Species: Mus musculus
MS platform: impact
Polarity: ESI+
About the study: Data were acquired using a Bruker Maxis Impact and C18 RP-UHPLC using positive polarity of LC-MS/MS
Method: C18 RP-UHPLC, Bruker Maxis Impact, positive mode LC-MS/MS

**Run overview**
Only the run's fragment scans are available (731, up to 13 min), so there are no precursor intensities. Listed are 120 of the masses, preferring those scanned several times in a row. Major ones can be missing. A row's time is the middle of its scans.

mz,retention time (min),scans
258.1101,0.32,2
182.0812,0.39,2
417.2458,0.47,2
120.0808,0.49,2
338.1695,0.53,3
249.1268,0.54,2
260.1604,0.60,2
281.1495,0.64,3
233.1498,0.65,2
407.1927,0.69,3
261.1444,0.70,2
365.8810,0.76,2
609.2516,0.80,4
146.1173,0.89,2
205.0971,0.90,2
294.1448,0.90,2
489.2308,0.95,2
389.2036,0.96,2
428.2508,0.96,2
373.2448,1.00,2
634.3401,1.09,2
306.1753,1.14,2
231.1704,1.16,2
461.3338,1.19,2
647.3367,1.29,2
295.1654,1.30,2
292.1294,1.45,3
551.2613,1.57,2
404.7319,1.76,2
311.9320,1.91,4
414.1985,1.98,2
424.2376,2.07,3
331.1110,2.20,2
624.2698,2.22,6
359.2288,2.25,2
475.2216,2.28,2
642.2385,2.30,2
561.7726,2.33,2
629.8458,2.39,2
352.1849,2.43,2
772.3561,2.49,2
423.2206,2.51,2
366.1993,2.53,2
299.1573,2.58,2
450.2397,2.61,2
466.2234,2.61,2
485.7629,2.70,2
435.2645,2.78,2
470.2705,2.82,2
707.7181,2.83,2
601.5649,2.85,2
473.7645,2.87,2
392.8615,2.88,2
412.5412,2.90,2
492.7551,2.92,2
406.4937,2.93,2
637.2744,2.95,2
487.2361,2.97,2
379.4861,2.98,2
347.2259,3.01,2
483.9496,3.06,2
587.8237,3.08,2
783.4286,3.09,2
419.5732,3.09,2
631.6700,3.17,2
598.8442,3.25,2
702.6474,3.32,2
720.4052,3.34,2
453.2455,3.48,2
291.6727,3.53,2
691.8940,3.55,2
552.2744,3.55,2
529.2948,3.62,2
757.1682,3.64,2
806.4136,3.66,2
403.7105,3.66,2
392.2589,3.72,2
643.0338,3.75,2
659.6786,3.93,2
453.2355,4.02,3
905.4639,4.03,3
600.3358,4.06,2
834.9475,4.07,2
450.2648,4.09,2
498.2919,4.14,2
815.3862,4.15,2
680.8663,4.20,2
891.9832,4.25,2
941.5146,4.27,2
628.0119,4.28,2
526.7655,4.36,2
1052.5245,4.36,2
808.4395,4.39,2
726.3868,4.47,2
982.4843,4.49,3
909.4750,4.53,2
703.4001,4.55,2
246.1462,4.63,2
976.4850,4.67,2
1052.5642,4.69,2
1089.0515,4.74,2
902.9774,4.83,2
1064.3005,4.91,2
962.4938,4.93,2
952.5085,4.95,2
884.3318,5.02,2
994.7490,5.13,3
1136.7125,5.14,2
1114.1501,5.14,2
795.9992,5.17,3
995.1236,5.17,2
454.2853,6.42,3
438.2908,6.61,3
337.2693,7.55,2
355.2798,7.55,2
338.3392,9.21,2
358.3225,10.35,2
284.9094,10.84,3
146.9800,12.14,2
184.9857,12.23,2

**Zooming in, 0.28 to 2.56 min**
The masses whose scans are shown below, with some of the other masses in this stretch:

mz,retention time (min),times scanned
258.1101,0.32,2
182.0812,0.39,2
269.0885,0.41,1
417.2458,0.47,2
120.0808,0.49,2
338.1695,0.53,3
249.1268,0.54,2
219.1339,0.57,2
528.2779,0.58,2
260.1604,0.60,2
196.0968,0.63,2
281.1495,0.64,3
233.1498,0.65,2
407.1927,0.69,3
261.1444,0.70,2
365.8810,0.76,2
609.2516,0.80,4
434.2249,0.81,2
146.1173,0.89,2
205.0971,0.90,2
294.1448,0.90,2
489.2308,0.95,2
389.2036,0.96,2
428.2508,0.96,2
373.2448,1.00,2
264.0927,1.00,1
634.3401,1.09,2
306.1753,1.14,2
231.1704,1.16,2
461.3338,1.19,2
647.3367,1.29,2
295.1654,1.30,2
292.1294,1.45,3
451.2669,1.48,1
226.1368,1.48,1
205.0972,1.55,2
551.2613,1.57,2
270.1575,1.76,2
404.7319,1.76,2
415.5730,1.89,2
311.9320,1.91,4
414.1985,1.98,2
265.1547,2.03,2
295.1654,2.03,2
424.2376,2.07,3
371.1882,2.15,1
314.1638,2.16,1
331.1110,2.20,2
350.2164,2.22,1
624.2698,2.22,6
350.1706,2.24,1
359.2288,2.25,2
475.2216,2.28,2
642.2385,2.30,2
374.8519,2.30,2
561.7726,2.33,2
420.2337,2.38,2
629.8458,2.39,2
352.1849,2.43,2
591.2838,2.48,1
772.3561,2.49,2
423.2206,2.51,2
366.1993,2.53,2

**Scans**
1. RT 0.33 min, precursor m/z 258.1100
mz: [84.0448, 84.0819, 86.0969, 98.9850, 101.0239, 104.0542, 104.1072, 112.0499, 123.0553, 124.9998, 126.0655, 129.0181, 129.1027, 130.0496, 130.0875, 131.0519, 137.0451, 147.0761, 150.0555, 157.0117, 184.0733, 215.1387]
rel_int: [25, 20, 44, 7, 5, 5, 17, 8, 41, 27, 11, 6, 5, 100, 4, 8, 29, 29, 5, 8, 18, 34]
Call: Tentative composition C10H16N3O5+.
Peak formulas, by exact mass:
  84.0448: C4H6NO+
  86.0969: C5H12N+
  101.0239: C4H5O3+
  112.0499: C4H6N3O+
  123.0553: C6H7N2O+
  126.0655: C5H8N3O+
  129.0181: C5H5O4+
  130.0496: C5H8NO3+
  137.0451: C4H9O5+
  147.0761: C5H11N2O3+
  150.0555: C8H8NO2+

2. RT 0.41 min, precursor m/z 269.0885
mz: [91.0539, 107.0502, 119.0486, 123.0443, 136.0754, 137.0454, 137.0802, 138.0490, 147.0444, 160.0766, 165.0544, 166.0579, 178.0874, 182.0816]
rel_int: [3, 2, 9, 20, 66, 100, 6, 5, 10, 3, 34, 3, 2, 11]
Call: Tentatively Inosine, O=c1nc[nH]c2c1ncn2C1OC(CO)C(O)C1O (C10H12N4O5, [M+H]+).
Peak formulas, by exact mass:
  119.0486: C8H7O+
  123.0443: C7H7O2+
  136.0754: C8H10NO+
  137.0454: C5H5N4O+
  182.0816: C9H12NO3+
Structure candidates for C10H12N4O5 [M+H]+, most likely first:
  51% Inosine, O=c1nc[nH]c2c1ncn2C1OC(CO)C(O)C1O
  15% Allopurinol riboside, OCC1OC(n2ncc3c(O)ncnc32)C(O)C1O
  34% none of these

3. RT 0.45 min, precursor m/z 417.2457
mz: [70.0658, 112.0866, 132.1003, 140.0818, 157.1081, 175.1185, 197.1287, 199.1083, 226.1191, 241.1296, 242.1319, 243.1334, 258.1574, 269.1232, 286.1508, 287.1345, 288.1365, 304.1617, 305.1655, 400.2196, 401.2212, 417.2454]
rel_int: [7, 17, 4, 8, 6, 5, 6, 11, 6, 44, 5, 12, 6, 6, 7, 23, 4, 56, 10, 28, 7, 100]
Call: Tentatively Arg-Glu-Ile, CCC(C)C(NC(=O)C(CCC(=O)O)NC(=O)C(N)CCCN=C(N)N)C(=O)O or a related isomer (C17H32N6O6, [M+H]+).
Peak formulas, by exact mass:
  70.0658: C4H8N+
  112.0866: C5H10N3+
  140.0818: C6H10N3O+
  157.1081: C6H13N4O+
  175.1185: C6H15N4O2+
  197.1287: C10H17N2O2+
  199.1083: C9H15N2O3+
  226.1191: C10H16N3O3+
  241.1296: C10H17N4O3+
  286.1508: C11H20N5O4+
  287.1345: C11H19N4O5+
  304.1617: C11H22N5O5+
  400.2196: C17H30N5O6+
  417.2454: precursor
Structure candidates for C17H32N6O6 [M+H]+, most likely first:
  16% Arg-Glu-Ile, CCC(C)C(NC(=O)C(CCC(=O)O)NC(=O)C(N)CCCN=C(N)N)C(=O)O
  10% Arg-Glu-Leu, CC(C)CC(NC(=O)C(CCC(=O)O)NC(=O)C(N)CCCN=C(N)N)C(=O)O
  74% none of these

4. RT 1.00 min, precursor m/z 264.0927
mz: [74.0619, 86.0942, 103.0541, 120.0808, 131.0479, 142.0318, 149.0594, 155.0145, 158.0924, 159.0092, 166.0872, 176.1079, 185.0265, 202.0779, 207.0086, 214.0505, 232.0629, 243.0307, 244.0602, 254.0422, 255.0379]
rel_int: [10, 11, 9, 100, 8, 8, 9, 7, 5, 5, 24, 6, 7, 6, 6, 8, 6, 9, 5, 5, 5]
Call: Unassigned.

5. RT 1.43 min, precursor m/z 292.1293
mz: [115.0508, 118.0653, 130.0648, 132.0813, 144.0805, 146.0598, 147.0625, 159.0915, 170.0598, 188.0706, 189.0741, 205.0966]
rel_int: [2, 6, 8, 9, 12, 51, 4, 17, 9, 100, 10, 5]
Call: Tentatively NC(CO)C(=O)NC(Cc1c[nH]c2ccccc12)C(=O)O or a related isomer (C14H17N3O4, [M+H]+). Class: Carboxylic acids and derivatives.
Peak formulas, by exact mass:
  118.0653: C8H8N+
  130.0648: C9H8N+
  132.0813: C9H10N+
  144.0805: C10H10N+
  146.0598: C9H8NO+
  159.0915: C10H11N2+
  170.0598: C11H8NO+
  188.0706: C11H10NO2+
  205.0966: C11H13N2O2+

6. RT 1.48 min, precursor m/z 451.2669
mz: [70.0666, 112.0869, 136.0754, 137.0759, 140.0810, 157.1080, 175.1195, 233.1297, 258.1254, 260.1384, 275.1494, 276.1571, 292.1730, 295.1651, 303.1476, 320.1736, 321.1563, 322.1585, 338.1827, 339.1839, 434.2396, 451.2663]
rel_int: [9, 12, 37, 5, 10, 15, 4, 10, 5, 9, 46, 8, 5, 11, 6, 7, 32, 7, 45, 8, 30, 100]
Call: Tentatively Arg-Tyr-Ile, CCC(C)C(NC(=O)C(Cc1ccc(O)cc1)NC(=O)C(N)CCCN=C(N)N)C(=O)O or a related isomer (C21H34N6O5, [M+H]+). Class: Polypeptides.
Peak formulas, by exact mass:
  112.0869: C5H10N3+
  136.0754: C8H10NO+
  140.0810: C6H10N3O+
  157.1080: C6H13N4O+
  175.1195: C6H15N4O2+
  258.1254: C16H18O3+•
  260.1384: C14H18N3O2+
  275.1494: C14H19N4O2+
  276.1571: C14H20N4O2+•
  295.1651: C15H23N2O4+
  303.1476: C18H17N5+•
  321.1563: C15H21N4O4+
  338.1827: C15H24N5O4+
  434.2396: C21H32N5O5+
  451.2663: precursor
Structure candidates for C21H34N6O5 [M+H]+, most likely first:
  5% Arg-Tyr-Ile, CCC(C)C(NC(=O)C(Cc1ccc(O)cc1)NC(=O)C(N)CCCN=C(N)N)C(=O)O
  5% Arg-Tyr-Leu, CC(C)CC(NC(=O)C(Cc1ccc(O)cc1)NC(=O)C(N)CCCN=C(N)N)C(=O)O
  90% none of these

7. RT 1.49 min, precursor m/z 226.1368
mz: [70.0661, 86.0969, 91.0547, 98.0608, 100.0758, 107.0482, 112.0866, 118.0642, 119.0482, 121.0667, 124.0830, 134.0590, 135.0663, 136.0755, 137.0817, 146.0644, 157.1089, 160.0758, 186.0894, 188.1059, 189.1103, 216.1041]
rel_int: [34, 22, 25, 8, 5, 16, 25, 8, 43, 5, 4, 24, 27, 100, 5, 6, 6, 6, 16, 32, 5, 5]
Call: By mass alone: 112.0866 C5H10N3+.

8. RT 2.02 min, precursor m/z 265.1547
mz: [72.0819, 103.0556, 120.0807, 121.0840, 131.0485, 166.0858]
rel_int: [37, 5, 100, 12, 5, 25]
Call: Likely formula C14H20N2O3 ([M+H]+, ion C14H21N2O3+).
Peak formulas, by exact mass:
  131.0485: C9H7O+
  166.0858: C9H12NO2+
Structure candidates for C14H20N2O3 [M+H]+, most likely first:
  10% Valylphenylalanine, CC(C)C(N)C(=O)NC(Cc1ccccc1)C(=O)O
  90% none of these

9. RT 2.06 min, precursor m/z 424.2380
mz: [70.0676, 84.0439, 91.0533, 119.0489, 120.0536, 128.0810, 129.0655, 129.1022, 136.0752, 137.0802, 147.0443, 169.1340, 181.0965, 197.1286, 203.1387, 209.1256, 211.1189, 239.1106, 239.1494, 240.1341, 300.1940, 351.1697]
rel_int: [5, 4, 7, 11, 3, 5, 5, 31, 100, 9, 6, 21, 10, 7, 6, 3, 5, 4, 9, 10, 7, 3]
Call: Ranked ion formulas (unconfirmed): C20H34N5O3S+, score 0.09. By mass alone: 136.0752 C8H10NO+, 129.0655 C5H9N2O2+. Commonly read as 136.0752 (tyrosine immonium), though other structures fit.

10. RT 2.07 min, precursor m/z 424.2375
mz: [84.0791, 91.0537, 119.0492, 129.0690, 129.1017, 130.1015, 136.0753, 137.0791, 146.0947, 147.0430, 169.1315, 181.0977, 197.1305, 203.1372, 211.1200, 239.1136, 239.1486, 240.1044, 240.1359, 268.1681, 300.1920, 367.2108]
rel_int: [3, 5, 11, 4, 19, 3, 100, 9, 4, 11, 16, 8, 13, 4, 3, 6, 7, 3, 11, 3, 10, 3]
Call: By mass alone: 136.0753 C8H10NO+. Commonly read as 136.0753 (tyrosine immonium), though other structures fit.

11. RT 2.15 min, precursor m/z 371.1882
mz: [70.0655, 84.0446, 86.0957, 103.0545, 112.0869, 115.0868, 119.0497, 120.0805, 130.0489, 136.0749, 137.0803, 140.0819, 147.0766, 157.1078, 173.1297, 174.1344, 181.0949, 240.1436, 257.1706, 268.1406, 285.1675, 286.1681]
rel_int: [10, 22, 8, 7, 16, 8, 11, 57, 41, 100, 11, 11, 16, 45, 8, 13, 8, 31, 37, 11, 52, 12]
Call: By mass alone: 174.1344 C6H16N5O+, 157.1078 C6H13N4O+, 147.0766 C5H11N2O3+, 140.0819 C6H10N3O+, 115.0868 C5H11N2O+, 112.0869 C5H10N3+, 103.0545 C8H7+, 84.0446 C4H6NO+, 70.0655 C4H8N+. Commonly read as 84.0446 (glutamate or glutamine fragment), though other structures fit.

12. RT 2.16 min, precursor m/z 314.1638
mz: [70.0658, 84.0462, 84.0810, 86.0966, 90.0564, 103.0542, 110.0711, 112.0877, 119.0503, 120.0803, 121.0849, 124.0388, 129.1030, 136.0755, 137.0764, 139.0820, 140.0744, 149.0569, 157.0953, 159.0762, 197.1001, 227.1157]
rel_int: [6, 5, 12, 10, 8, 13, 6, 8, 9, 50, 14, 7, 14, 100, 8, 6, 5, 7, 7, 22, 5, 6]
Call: By mass alone: 136.0755 C8H10NO+, 124.0388 C6H6NO2+, 110.0711 C5H8N3+, 103.0542 C8H7+, 86.0966 C5H12N+, 84.0810 C5H10N+. Commonly read as 136.0755 (tyrosine immonium), though other structures fit.

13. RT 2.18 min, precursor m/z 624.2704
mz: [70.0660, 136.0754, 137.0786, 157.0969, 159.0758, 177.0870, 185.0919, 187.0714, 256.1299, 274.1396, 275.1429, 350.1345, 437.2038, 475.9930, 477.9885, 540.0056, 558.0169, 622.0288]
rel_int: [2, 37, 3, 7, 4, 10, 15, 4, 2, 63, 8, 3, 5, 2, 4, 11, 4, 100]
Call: By mass alone: 157.0969 C7H13N2O2+, 136.0754 C8H10NO+. Commonly read as 136.0754 (tyrosine immonium), though other structures fit.

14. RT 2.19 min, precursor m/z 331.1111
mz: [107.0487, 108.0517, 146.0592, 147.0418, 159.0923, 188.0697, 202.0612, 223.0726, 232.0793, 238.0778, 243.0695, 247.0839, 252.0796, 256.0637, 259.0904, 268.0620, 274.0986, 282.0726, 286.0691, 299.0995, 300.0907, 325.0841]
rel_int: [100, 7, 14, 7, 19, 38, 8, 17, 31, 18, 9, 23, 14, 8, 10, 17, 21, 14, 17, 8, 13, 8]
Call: Likely formula C17H18N2O3S ([M+H]+, ion C17H19N2O3S+). A better scan would help confirm this.
Peak formulas, by exact mass:
  107.0487: C7H7O+
  146.0592: C9H8NO+
  159.0923: C10H11N2+
  188.0697: C11H10NO2+
  232.0793: C13H14NOS+
  238.0778: C11H14N2O2S+•
  259.0904: C14H15N2OS+

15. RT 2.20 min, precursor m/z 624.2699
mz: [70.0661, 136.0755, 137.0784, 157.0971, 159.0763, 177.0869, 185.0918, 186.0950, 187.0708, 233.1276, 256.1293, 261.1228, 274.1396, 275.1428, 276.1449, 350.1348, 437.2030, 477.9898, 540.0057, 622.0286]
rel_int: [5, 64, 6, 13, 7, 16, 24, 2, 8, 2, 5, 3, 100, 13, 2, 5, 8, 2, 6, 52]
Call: By mass alone: 159.0763 C6H11N2O3+, 157.0971 C7H13N2O2+, 136.0755 C8H10NO+. Commonly read as 136.0755 (tyrosine immonium), though other structures fit.

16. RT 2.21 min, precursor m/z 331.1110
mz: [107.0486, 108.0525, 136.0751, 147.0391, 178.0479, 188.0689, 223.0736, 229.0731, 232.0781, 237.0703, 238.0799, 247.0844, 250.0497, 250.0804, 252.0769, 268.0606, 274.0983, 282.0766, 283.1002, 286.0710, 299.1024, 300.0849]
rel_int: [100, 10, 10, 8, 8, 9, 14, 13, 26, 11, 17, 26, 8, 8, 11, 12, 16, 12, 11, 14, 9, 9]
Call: Likely formula C17H18N2O3S ([M+H]+, ion C17H19N2O3S+). A better scan would help confirm this.
Peak formulas, by exact mass:
  107.0486: C7H7O+
  136.0751: C8H10NO+
  229.0731: C13H11NO3+•
  232.0781: C13H14NOS+
  238.0799: C16H14S+•

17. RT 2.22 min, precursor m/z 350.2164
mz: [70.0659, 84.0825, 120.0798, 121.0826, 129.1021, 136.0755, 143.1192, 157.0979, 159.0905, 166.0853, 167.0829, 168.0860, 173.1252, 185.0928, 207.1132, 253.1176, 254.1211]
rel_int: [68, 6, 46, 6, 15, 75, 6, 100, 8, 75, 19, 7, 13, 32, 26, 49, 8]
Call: By mass alone: 136.0755 C8H10NO+. Commonly read as 136.0755 (tyrosine immonium), though other structures fit.

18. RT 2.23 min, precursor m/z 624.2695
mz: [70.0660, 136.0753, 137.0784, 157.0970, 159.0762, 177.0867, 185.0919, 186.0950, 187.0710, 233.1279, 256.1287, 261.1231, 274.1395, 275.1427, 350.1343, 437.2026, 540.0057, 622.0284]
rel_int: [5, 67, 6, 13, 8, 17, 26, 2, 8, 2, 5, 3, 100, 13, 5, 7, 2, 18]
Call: Ranked ion formulas (unconfirmed): C28H42N5O9S+, score 0.17. By mass alone: 159.0762 C6H11N2O3+, 157.0970 C7H13N2O2+, 136.0753 C8H10NO+. Commonly read as 136.0753 (tyrosine immonium), though other structures fit.

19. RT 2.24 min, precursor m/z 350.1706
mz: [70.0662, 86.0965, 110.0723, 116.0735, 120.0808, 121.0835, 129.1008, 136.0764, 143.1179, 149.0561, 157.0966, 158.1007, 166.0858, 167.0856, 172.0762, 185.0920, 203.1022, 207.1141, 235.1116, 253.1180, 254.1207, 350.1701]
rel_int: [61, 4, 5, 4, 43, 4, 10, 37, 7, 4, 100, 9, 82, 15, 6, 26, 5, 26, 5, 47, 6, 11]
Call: Tentatively Pro-Ser-Phe, O=C(O)C(Cc1ccccc1)NC(=O)C(CO)NC(=O)C1CCCN1 or a related isomer (C17H23N3O5, [M+H]+).
Peak formulas, by exact mass:
  86.0965: C5H12N+
  136.0764: C8H10NO+
  143.1179: C7H15N2O+
  157.0966: C7H13N2O2+
  166.0858: C9H12NO2+
  167.0856: C13H11+
  172.0762: C11H10NO+
  185.0920: C8H13N2O3+
  203.1022: C8H15N2O4+
  253.1180: C12H17N2O4+
  350.1701: precursor

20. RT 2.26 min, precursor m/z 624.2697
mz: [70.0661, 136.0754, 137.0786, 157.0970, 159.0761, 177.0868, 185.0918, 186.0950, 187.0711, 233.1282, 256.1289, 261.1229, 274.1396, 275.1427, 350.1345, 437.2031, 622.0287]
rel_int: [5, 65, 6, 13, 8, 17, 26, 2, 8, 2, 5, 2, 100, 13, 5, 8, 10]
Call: Ranked ion formulas (unconfirmed): C28H42N5O9S+, score 0.12. By mass alone: 159.0761 C6H11N2O3+, 157.0970 C7H13N2O2+, 136.0754 C8H10NO+. Commonly read as 136.0754 (tyrosine immonium), though other structures fit.

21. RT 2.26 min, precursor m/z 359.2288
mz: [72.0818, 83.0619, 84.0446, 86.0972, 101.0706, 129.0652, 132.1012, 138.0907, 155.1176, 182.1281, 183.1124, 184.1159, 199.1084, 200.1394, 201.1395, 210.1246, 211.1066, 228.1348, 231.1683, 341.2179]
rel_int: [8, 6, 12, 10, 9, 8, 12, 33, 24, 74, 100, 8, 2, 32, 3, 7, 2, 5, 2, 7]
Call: Tentatively Gln-Val-Leu, CC(C)CC(NC(=O)C(NC(=O)C(N)CCC(N)=O)C(C)C)C(=O)O or a related isomer (C16H30N4O5, [M+H]+). Class: Carboxylic acids and derivatives.
Peak formulas, by exact mass:
  84.0446: C4H6NO+
  86.0972: C5H12N+
  101.0706: C4H9N2O+
  129.0652: C5H9N2O2+
  132.1012: C6H14NO2+
  138.0907: C8H12NO+
  155.1176: C8H15N2O+
  182.1281: C9H16N3O+
  183.1124: C9H15N2O2+
  200.1394: C9H18N3O2+
  228.1348: C10H18N3O3+
  341.2179: C16H29N4O4+
Structure candidates for C16H30N4O5 [M+H]+, most likely first:
  37% Gln-Val-Leu, CC(C)CC(NC(=O)C(NC(=O)C(N)CCC(N)=O)C(C)C)C(=O)O
  11% Gln-Val-Ile, CCC(C)C(NC(=O)C(NC(=O)C(N)CCC(N)=O)C(C)C)C(=O)O
  52% none of these

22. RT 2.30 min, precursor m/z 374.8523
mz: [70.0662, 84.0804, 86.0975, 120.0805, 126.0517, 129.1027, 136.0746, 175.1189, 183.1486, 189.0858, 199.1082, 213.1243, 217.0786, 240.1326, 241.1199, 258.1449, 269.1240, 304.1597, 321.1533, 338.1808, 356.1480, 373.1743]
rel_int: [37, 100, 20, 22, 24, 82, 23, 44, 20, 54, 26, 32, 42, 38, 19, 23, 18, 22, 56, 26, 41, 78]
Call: By mass alone: 84.0804 C5H10N+. Commonly read as 84.0804 (lysine or pipecolate immonium), though other structures fit.

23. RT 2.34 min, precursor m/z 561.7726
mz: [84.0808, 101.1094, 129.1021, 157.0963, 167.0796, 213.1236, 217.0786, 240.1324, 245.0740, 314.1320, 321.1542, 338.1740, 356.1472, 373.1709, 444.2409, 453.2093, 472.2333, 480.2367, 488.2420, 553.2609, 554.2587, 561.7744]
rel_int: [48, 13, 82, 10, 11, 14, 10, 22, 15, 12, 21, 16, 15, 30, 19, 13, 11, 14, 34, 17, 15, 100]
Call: By mass alone: 84.0808 C5H10N+. Commonly read as 84.0808 (lysine or pipecolate immonium), though other structures fit.

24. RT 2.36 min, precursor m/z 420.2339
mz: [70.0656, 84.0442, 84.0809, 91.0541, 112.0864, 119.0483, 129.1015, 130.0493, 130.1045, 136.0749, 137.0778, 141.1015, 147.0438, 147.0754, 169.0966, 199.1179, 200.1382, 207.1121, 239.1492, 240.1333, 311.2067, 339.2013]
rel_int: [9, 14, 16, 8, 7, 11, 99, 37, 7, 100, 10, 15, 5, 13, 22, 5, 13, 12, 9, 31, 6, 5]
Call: By mass alone: 169.0966 C8H13N2O2+, 130.0493 C5H8NO3+, 112.0864 C5H10N3+, 91.0541 C7H7+, 84.0809 C5H10N+, 84.0442 C4H6NO+. Commonly read as 84.0809 (lysine or pipecolate immonium), though other structures fit.

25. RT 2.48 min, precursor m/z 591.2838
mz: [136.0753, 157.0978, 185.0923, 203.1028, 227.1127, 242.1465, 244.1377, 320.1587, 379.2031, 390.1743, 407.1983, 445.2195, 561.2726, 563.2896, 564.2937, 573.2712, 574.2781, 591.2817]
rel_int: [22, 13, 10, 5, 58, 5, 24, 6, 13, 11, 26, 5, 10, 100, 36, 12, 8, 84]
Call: Mass differences fit CO to 563.2896. By mass alone: 136.0753 C8H10NO+. Commonly read as 136.0753 (tyrosine immonium), though other structures fit.

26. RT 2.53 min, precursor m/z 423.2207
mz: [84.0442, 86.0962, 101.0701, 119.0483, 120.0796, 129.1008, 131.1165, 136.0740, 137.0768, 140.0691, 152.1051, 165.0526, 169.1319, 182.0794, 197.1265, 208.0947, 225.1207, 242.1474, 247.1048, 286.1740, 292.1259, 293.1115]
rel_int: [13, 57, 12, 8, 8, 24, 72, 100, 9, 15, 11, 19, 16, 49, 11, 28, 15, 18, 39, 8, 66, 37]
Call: By mass alone: 86.0962 C5H12N+, 84.0442 C4H6NO+. Commonly read as 86.0962 (leucine or isoleucine immonium), though other structures fit.

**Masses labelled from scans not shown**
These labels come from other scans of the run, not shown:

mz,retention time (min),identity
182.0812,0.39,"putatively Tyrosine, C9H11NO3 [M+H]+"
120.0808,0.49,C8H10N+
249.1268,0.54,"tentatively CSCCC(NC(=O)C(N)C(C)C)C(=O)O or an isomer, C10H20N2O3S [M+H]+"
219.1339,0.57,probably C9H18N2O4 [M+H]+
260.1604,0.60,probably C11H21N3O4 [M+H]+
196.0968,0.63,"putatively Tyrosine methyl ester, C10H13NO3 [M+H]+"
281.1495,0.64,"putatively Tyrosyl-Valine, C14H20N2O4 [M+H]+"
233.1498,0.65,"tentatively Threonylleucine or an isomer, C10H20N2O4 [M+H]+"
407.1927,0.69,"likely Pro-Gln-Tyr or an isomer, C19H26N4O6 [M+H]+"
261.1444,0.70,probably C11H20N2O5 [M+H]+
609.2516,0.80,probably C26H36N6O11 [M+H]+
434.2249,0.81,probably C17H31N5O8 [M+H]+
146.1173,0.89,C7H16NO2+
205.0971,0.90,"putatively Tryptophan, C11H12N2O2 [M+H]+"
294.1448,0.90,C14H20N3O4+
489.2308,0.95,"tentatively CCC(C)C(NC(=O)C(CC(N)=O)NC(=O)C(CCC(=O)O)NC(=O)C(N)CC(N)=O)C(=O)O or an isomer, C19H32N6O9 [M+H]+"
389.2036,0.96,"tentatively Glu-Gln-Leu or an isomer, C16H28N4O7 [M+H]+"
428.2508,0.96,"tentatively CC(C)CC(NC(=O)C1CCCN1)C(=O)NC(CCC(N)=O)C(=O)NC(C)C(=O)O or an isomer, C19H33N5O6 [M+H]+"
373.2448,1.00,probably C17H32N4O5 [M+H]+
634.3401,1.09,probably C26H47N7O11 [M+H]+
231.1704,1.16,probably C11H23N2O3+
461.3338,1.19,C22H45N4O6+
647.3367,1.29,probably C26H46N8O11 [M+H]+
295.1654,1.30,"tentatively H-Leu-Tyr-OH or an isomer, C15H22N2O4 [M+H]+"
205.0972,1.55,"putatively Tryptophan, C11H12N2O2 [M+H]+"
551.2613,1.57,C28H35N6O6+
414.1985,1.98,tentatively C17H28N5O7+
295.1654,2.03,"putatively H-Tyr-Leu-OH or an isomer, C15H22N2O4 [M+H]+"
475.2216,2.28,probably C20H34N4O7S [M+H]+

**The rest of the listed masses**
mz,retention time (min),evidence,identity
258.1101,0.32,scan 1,tentatively C10H16N3O5+
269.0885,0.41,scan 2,"tentatively Inosine, C10H12N4O5 [M+H]+"
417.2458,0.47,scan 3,"tentatively Arg-Glu-Ile or an isomer, C17H32N6O6 [M+H]+"
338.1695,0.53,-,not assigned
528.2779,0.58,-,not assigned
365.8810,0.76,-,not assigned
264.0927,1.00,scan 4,not assigned
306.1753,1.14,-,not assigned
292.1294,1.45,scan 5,"tentatively NC(CO)C(=O)NC(Cc1c[nH]c2ccccc12)C(=O)O or an isomer, C14H17N3O4 [M+H]+"
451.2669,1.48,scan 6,"tentatively Arg-Tyr-Ile or an isomer, C21H34N6O5 [M+H]+"
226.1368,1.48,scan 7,not assigned
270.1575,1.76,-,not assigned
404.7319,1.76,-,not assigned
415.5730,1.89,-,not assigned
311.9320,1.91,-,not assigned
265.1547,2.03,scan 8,probably C14H20N2O3 [M+H]+
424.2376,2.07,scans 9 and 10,not assigned
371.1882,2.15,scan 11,not assigned
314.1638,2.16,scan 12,not assigned
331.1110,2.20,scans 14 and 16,probably C17H18N2O3S [M+H]+
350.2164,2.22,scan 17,not assigned
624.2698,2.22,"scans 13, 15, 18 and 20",not assigned
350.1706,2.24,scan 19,"tentatively Pro-Ser-Phe or an isomer, C17H23N3O5 [M+H]+"
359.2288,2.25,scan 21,"tentatively Gln-Val-Leu or an isomer, C16H30N4O5 [M+H]+"
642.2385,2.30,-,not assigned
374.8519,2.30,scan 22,not assigned
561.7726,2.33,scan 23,not assigned
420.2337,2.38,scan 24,not assigned
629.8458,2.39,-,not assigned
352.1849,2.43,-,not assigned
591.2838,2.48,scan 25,not assigned
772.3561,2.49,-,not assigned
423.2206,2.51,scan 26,not assigned
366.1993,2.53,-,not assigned